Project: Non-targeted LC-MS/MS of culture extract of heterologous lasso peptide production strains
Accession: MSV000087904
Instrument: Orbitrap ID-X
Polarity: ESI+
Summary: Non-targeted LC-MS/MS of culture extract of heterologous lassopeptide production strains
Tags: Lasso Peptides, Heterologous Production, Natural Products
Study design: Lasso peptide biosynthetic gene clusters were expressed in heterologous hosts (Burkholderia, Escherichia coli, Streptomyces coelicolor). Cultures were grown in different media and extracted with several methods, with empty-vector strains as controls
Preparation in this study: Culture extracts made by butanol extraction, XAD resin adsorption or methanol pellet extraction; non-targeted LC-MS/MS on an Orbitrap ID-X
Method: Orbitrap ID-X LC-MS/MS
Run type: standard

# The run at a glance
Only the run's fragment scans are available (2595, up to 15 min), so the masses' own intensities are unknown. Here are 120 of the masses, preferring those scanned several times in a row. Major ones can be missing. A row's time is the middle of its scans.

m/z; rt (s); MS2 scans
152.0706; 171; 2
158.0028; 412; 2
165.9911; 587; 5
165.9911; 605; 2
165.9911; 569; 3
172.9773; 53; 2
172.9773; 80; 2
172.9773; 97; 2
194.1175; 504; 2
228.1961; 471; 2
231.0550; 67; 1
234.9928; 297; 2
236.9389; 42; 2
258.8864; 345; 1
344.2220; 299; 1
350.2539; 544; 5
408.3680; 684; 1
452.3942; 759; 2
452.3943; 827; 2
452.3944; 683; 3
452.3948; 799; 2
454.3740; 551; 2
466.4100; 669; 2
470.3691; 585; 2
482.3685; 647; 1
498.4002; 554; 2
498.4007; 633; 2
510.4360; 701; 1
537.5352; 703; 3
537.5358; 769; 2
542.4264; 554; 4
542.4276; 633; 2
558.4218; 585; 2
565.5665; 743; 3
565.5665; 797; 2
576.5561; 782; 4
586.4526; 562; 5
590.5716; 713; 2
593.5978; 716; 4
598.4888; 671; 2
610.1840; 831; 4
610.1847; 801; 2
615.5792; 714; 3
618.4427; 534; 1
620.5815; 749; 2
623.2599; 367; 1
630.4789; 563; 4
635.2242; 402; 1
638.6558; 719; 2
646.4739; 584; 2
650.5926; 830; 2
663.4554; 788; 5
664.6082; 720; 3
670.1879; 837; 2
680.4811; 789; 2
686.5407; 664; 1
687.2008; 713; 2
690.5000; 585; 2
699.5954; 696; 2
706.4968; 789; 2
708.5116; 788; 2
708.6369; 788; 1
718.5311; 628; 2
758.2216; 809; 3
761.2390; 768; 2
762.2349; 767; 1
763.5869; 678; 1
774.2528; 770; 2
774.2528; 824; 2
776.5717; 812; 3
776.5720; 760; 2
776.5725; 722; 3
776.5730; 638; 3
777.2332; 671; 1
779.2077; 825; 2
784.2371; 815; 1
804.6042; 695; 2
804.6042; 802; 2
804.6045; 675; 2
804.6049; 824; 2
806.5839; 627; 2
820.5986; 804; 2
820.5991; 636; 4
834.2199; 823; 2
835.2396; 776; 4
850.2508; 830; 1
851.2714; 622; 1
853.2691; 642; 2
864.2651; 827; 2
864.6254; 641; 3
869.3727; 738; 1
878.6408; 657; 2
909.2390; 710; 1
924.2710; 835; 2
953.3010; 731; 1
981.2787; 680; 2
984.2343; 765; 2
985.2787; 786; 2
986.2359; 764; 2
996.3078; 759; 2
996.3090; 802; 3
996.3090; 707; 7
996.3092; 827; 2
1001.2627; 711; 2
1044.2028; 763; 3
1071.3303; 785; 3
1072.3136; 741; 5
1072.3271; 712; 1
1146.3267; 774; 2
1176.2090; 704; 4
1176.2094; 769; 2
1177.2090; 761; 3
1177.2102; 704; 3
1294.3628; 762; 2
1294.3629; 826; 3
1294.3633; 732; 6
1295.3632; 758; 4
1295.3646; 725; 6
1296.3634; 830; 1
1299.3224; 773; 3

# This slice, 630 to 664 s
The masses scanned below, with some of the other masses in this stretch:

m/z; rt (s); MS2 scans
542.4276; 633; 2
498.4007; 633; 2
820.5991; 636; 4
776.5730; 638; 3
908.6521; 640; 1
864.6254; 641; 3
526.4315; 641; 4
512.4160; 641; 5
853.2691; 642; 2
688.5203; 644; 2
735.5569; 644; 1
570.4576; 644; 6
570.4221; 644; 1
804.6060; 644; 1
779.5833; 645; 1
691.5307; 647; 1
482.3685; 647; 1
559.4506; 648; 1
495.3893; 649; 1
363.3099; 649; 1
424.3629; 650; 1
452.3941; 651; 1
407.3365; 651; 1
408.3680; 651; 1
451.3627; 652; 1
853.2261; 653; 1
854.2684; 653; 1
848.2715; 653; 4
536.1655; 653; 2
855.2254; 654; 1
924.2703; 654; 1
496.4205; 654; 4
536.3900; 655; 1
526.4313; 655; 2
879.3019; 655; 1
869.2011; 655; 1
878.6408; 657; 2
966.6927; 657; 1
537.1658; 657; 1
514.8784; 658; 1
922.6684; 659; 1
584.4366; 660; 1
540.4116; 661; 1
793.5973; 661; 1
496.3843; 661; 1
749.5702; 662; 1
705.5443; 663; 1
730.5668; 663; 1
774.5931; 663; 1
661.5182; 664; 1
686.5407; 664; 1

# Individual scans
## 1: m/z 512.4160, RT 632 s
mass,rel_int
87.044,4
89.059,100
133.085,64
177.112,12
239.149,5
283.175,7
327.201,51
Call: C26H58NO8+; most likely C26H54O8 as [M+NH4]+. No structure assigned. Estimated probability 0.96. Class: Organooxygen compounds.
Assigned peaks:
  87.044 C4H7O2+
  89.059 C4H9O2+
  177.112 C8H17O4+
  239.149 C10H23O6+
  283.175 C12H27O7+
  327.201 C14H31O8+

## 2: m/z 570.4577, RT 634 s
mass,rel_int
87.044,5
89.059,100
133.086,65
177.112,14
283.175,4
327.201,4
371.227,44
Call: C29H64NO9+; most likely C29H60O9 as [M+NH4]+. No structure assigned. Estimated probability 0.96. Class: Organooxygen compounds.
Ranked candidates for C29H60O9 [M+NH4]+:
  CCCCCCCCCCCC(C)OCCOCCOCCOCCOCCOCCOCCOCCO: 0.26
  CCCCCCCCCCCCCOCCOCCOCCOCCOCCOCCOCCOCCO: 0.14
  CCCCCCCCCCC(CC)OCCOCCOCCOCCOCCOCCOCCOCCO (in silico): 0.04
  CCCCCCC(CCCCCC)OCCOCCOCCOCCOCCOCCOCCOCCO (in silico): 0.03
  other: 0.53
Assigned peaks:
  87.044 C4H7O2+
  89.059 C4H9O2+
  177.112 C8H17O4+
  283.175 C12H27O7+
  327.201 C14H31O8+
  371.227 C16H35O9+

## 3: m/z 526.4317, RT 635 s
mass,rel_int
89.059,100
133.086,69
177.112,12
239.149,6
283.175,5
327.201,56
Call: C27H60NO8+; most likely C27H56O8 as [M+NH4]+. No structure assigned. Estimated probability 0.99. Class: Organooxygen compounds.
Ranked candidates for C27H56O8 [M+NH4]+:
  CCCCCCCCCCCCCOCCOCCOCCOCCOCCOCCOCCO: 0.19
  CCCCCCCCCCCC(C)OCCOCCOCCOCCOCCOCCOCCO (in silico): 0.10
  other: 0.71
Assigned peaks:
  239.149 C10H23O6+
  283.175 C12H27O7+
  327.201 C14H31O8+

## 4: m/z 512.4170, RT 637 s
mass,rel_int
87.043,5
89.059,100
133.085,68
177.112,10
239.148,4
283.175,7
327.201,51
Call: C26H58NO8+; most likely C26H54O8 as [M+NH4]+. No structure assigned. Estimated probability 0.96. Class: Organooxygen compounds.
Assigned peaks:
  87.043 C4H7O2+
  89.059 C4H9O2+
  177.112 C8H17O4+
  239.148 C10H23O6+
  283.175 C12H27O7+
  327.201 C14H31O8+

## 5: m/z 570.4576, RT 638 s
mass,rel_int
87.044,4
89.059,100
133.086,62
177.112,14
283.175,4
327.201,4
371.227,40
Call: C29H64NO9+; most likely C29H60O9 as [M+NH4]+. No structure assigned. Estimated probability 0.96.
Ranked candidates for C29H60O9 [M+NH4]+:
  CCCCCCCCCCCC(C)OCCOCCOCCOCCOCCOCCOCCOCCO: 0.26
  CCCCCCCCCCCCCOCCOCCOCCOCCOCCOCCOCCOCCO: 0.14
  CCCCCCCCCCC(CC)OCCOCCOCCOCCOCCOCCOCCOCCO (in silico): 0.04
  CCCCCCC(CCCCCC)OCCOCCOCCOCCOCCOCCOCCOCCO (in silico): 0.03
  other: 0.53
Assigned peaks:
  87.044 C4H7O2+
  89.059 C4H9O2+
  177.112 C8H17O4+
  283.175 C12H27O7+
  327.201 C14H31O8+
  371.227 C16H35O9+

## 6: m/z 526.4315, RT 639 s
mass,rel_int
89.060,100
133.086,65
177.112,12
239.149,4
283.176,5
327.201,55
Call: C27H60NO8+; most likely C27H56O8 as [M+NH4]+. No structure assigned. Estimated probability 0.99.
Ranked candidates for C27H56O8 [M+NH4]+:
  CCCCCCCCCCCCCOCCOCCOCCOCCOCCOCCOCCO: 0.19
  CCCCCCCCCCCC(C)OCCOCCOCCOCCOCCOCCOCCO (in silico): 0.10
  other: 0.71
Assigned peaks:
  239.149 C10H23O6+
  327.201 C14H31O8+

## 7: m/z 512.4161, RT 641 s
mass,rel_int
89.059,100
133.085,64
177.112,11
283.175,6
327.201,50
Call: C26H58NO8+; most likely C26H54O8 as [M+NH4]+. No structure assigned. Estimated probability 0.96. Class: Organooxygen compounds.
Assigned peaks:
  89.059 C4H9O2+
  177.112 C8H17O4+
  283.175 C12H27O7+
  327.201 C14H31O8+

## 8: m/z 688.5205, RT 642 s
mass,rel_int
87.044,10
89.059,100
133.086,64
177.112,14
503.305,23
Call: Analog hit: Polidocanol | CCCCCCCCCCCCOCCOCCOCCOCCOCCOCCOCCOCCOCCO | [M+NH4]+ | delta +88.0524 | +C4H8O2. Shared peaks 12, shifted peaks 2. Likely C34H70O12, observed as [M+NH4]+. Treat the relationship as a lead only.
Assigned peaks:
  87.044 C4H7O2+
  89.059 C4H9O2+
  177.112 C8H17O4+
  503.305 C22H47O12+

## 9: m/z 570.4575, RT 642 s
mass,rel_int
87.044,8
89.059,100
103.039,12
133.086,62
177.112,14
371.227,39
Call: C29H64NO9+; most likely C29H60O9 as [M+NH4]+. No structure assigned. Estimated probability 0.95. Class: Organooxygen compounds.
Ranked candidates for C29H60O9 [M+NH4]+:
  CCCCCCCCCCCC(C)OCCOCCOCCOCCOCCOCCOCCOCCO: 0.26
  CCCCCCCCCCCCCOCCOCCOCCOCCOCCOCCOCCOCCO: 0.14
  CCCCCCCCCCC(CC)OCCOCCOCCOCCOCCOCCOCCOCCO (in silico): 0.04
  CCCCCCC(CCCCCC)OCCOCCOCCOCCOCCOCCOCCOCCO (in silico): 0.03
  other: 0.53
Assigned peaks:
  87.044 C4H7O2+
  89.059 C4H9O2+
  103.039 C4H7O3+
  177.112 C8H17O4+
  371.227 C16H35O9+

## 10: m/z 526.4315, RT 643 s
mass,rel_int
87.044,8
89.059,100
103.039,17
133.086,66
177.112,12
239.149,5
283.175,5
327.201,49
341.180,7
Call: C27H60NO8+; most likely C27H56O8 as [M+NH4]+. No structure assigned. Estimated probability 0.88.
Ranked candidates for C27H56O8 [M+NH4]+:
  CCCCCCCCCCCCCOCCOCCOCCOCCOCCOCCOCCO: 0.18
  CCCCCCCCCCCC(C)OCCOCCOCCOCCOCCOCCOCCO (in silico): 0.06
  other: 0.76
Assigned peaks:
  87.044 C4H7O2+
  103.039 C4H7O3+
  239.149 C10H23O6+
  283.175 C12H27O7+
  327.201 C14H31O8+

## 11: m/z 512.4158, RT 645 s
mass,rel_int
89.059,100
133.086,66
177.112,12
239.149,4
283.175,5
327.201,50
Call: C26H58NO8+; most likely C26H54O8 as [M+NH4]+. No structure assigned. Estimated probability 0.96. Class: Organooxygen compounds.
Assigned peaks:
  89.059 C4H9O2+
  177.112 C8H17O4+
  239.149 C10H23O6+
  283.175 C12H27O7+
  327.201 C14H31O8+

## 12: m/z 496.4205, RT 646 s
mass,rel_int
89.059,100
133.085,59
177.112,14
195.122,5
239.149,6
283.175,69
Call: C26H58NO7+; most likely C26H54O7 as [M+NH4]+. No structure assigned. Estimated probability 0.92.
Assigned peaks:
  195.122 C8H19O5+
  239.149 C10H23O6+
  283.175 C12H27O7+

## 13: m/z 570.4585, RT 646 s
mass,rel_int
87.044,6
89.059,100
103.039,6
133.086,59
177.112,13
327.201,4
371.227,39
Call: C29H64NO9+; most likely C29H60O9 as [M+NH4]+. No structure assigned. Estimated probability 0.96. Class: Organooxygen compounds.
Ranked candidates for C29H60O9 [M+NH4]+:
  CCCCCCCCCCCC(C)OCCOCCOCCOCCOCCOCCOCCOCCO: 0.26
  CCCCCCCCCCCCCOCCOCCOCCOCCOCCOCCOCCOCCO: 0.14
  CCCCCCCCCCC(CC)OCCOCCOCCOCCOCCOCCOCCOCCO (in silico): 0.04
  CCCCCCC(CCCCCC)OCCOCCOCCOCCOCCOCCOCCOCCO (in silico): 0.03
  other: 0.53
Assigned peaks:
  87.044 C4H7O2+
  89.059 C4H9O2+
  103.039 C4H7O3+
  177.112 C8H17O4+
  327.201 C14H31O8+
  371.227 C16H35O9+

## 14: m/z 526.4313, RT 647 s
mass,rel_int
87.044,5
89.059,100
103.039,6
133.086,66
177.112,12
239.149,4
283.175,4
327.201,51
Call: C27H60NO8+; most likely C27H56O8 as [M+NH4]+. No structure assigned. Estimated probability 0.99. Class: Organooxygen compounds.
Ranked candidates for C27H56O8 [M+NH4]+:
  CCCCCCCCCCCCCOCCOCCOCCOCCOCCOCCOCCO: 0.19
  CCCCCCCCCCCC(C)OCCOCCOCCOCCOCCOCCOCCO (in silico): 0.10
  other: 0.71
Assigned peaks:
  87.044 C4H7O2+
  103.039 C4H7O3+
  239.149 C10H23O6+
  283.175 C12H27O7+
  327.201 C14H31O8+

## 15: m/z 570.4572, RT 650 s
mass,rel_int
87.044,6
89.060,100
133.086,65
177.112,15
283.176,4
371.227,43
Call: C29H64NO9+; most likely C29H60O9 as [M+NH4]+. No structure assigned. Estimated probability 0.96. Class: Organooxygen compounds.
Ranked candidates for C29H60O9 [M+NH4]+:
  CCCCCCCCCCCC(C)OCCOCCOCCOCCOCCOCCOCCOCCO: 0.26
  CCCCCCCCCCCCCOCCOCCOCCOCCOCCOCCOCCOCCO: 0.14
  CCCCCCCCCCC(CC)OCCOCCOCCOCCOCCOCCOCCOCCO (in silico): 0.04
  CCCCCCC(CCCCCC)OCCOCCOCCOCCOCCOCCOCCOCCO (in silico): 0.03
  other: 0.53
Assigned peaks:
  87.044 C4H7O2+
  89.060 C4H9O2+
  177.112 C8H17O4+
  371.227 C16H35O9+

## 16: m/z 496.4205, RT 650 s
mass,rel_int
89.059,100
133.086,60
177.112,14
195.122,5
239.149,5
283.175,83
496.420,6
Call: C26H58NO7+; most likely C26H54O7 as [M+NH4]+. No structure assigned. Estimated probability 0.92. Class: Organooxygen compounds.
Assigned peaks:
  195.122 C8H19O5+
  239.149 C10H23O6+
  283.175 C12H27O7+
  496.420 C26H58NO7+ (precursor)

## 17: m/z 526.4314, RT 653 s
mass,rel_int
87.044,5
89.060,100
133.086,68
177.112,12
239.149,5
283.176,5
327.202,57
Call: C27H60NO8+; most likely C27H56O8 as [M+NH4]+. No structure assigned. Estimated probability 0.99.
Ranked candidates for C27H56O8 [M+NH4]+:
  CCCCCCCCCCCCCOCCOCCOCCOCCOCCOCCOCCO: 0.19
  CCCCCCCCCCCC(C)OCCOCCOCCOCCOCCOCCOCCO (in silico): 0.10
  other: 0.71
Assigned peaks:
  87.044 C4H7O2+
  239.149 C10H23O6+
  327.202 C14H31O8+

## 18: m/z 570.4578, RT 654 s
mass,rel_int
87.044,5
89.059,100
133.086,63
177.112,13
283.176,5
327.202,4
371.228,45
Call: C29H64NO9+; most likely C29H60O9 as [M+NH4]+. No structure assigned. Estimated probability 0.96. Class: Organooxygen compounds.
Ranked candidates for C29H60O9 [M+NH4]+:
  CCCCCCCCCCCC(C)OCCOCCOCCOCCOCCOCCOCCOCCO: 0.26
  CCCCCCCCCCCCCOCCOCCOCCOCCOCCOCCOCCOCCO: 0.14
  CCCCCCCCCCC(CC)OCCOCCOCCOCCOCCOCCOCCOCCO (in silico): 0.04
  CCCCCCC(CCCCCC)OCCOCCOCCOCCOCCOCCOCCOCCO (in silico): 0.03
  other: 0.53
Assigned peaks:
  87.044 C4H7O2+
  89.059 C4H9O2+
  177.112 C8H17O4+
  327.202 C14H31O8+
  371.228 C16H35O9+

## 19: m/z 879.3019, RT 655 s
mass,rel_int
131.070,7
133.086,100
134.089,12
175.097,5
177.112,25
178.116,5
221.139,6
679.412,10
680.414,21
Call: Fragments with one fitting formula: 131.070 C6H11O3+.

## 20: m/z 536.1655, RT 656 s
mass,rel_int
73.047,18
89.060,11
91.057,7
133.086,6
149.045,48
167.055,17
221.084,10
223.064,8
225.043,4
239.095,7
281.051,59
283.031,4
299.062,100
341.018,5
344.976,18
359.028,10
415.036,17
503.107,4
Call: Fragments with one fitting formula: 89.060 C4H9O2+.

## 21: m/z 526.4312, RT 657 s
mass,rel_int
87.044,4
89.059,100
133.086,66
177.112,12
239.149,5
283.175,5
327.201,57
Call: C27H60NO8+; most likely C27H56O8 as [M+NH4]+. No structure assigned. Estimated probability 0.99. Class: Organooxygen compounds.
Ranked candidates for C27H56O8 [M+NH4]+:
  CCCCCCCCCCCCCOCCOCCOCCOCCOCCOCCOCCO: 0.19
  CCCCCCCCCCCC(C)OCCOCCOCCOCCOCCOCCOCCO (in silico): 0.10
  other: 0.71
Assigned peaks:
  87.044 C4H7O2+
  239.149 C10H23O6+
  283.175 C12H27O7+
  327.201 C14H31O8+

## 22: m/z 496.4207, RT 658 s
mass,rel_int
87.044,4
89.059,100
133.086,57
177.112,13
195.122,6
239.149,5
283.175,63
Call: C26H58NO7+; most likely C26H54O7 as [M+NH4]+. No structure assigned. Estimated probability 0.92.
Assigned peaks:
  87.044 C4H7O2+
  195.122 C8H19O5+
  239.149 C10H23O6+
  283.175 C12H27O7+

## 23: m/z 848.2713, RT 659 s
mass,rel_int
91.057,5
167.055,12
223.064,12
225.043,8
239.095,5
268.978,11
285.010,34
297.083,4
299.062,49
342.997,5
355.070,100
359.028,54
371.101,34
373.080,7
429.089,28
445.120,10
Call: Likely siloxane background ion. Estimated probability 0.95.

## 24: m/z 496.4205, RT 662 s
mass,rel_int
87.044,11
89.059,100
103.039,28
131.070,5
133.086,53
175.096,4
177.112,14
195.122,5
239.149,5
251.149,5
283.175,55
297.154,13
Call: C26H58NO7+; most likely C26H54O7 as [M+NH4]+. No structure assigned. Estimated probability 0.90. Class: Organooxygen compounds.
Assigned peaks:
  87.044 C4H7O2+
  103.039 C4H7O3+
  131.070 C6H11O3+
  175.096 C8H15O4+
  195.122 C8H19O5+
  239.149 C10H23O6+
  251.149 C11H23O6+
  283.175 C12H27O7+

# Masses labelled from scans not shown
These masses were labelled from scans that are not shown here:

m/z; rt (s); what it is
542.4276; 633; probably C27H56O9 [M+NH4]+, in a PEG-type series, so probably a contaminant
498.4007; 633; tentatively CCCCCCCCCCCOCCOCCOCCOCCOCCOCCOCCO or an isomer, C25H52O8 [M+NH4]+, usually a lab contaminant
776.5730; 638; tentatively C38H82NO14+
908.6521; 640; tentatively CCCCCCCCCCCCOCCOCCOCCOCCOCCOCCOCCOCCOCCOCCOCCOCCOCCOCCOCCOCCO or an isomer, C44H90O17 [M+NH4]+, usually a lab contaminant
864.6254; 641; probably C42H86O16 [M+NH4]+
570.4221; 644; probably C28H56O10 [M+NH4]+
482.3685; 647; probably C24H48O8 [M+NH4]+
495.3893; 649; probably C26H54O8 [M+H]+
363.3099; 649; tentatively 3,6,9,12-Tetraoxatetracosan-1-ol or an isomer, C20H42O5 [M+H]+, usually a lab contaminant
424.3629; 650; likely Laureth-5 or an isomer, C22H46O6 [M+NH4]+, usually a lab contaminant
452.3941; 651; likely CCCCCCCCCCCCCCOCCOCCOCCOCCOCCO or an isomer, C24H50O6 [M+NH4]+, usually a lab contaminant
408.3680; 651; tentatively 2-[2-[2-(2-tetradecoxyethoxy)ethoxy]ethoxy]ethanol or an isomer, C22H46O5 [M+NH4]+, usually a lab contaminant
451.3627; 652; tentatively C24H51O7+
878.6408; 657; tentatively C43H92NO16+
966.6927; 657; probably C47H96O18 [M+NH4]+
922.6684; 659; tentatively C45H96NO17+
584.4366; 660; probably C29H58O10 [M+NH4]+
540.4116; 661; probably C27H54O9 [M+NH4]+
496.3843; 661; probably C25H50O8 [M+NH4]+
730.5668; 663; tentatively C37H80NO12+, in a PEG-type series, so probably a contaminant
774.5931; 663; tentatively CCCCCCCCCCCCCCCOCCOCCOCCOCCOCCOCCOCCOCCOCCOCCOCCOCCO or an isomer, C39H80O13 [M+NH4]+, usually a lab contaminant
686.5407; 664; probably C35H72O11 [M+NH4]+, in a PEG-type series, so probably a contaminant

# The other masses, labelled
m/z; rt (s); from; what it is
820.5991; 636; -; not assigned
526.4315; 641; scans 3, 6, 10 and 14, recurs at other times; probably C27H56O8 [M+NH4]+ (perhaps background, or a peak's tail)
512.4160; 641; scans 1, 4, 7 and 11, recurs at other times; probably C26H54O8 [M+NH4]+ (perhaps background, or a peak's tail)
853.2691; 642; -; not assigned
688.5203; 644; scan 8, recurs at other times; probably C34H70O12 [M+NH4]+ (perhaps background, or a peak's tail)
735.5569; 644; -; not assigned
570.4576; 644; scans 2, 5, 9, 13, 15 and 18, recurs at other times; probably C29H60O9 [M+NH4]+ (perhaps background, or a peak's tail)
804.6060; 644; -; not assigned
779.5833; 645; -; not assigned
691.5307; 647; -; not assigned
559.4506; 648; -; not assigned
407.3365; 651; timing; probably [M+H]+ of the molecule that gives 424.3629 (likely Laureth-5 or an isomer), usually a lab contaminant
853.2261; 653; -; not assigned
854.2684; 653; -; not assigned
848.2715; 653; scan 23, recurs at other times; probably a siloxane background ion (perhaps background, or a peak's tail)
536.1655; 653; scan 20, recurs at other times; not assigned (perhaps background, or a peak's tail)
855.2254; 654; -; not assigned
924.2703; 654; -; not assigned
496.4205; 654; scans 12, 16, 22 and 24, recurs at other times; probably C26H54O7 [M+NH4]+ (perhaps background, or a peak's tail)
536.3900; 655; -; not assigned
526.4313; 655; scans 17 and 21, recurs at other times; probably C27H56O8 [M+NH4]+ (perhaps background, or a peak's tail)
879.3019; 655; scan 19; not assigned
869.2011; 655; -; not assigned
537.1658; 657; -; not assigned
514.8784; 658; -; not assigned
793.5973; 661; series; likely a PEG-type polymer or detergent, one of a series 44.026 Da apart in neutral mass
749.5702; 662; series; likely a PEG-type polymer or detergent, one of a series 44.026 Da apart in neutral mass
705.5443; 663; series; likely a PEG-type polymer or detergent, one of a series 44.026 Da apart in neutral mass
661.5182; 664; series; likely a PEG-type polymer or detergent, one of a series 44.026 Da apart in neutral mass

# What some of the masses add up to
- At 650 s, 2 masses probably come from one molecule, likely Laureth-5 or an isomer (C22H46O6), usually a lab contaminant: 424.3629 [M+NH4]+ and 407.3365 [M+H]+.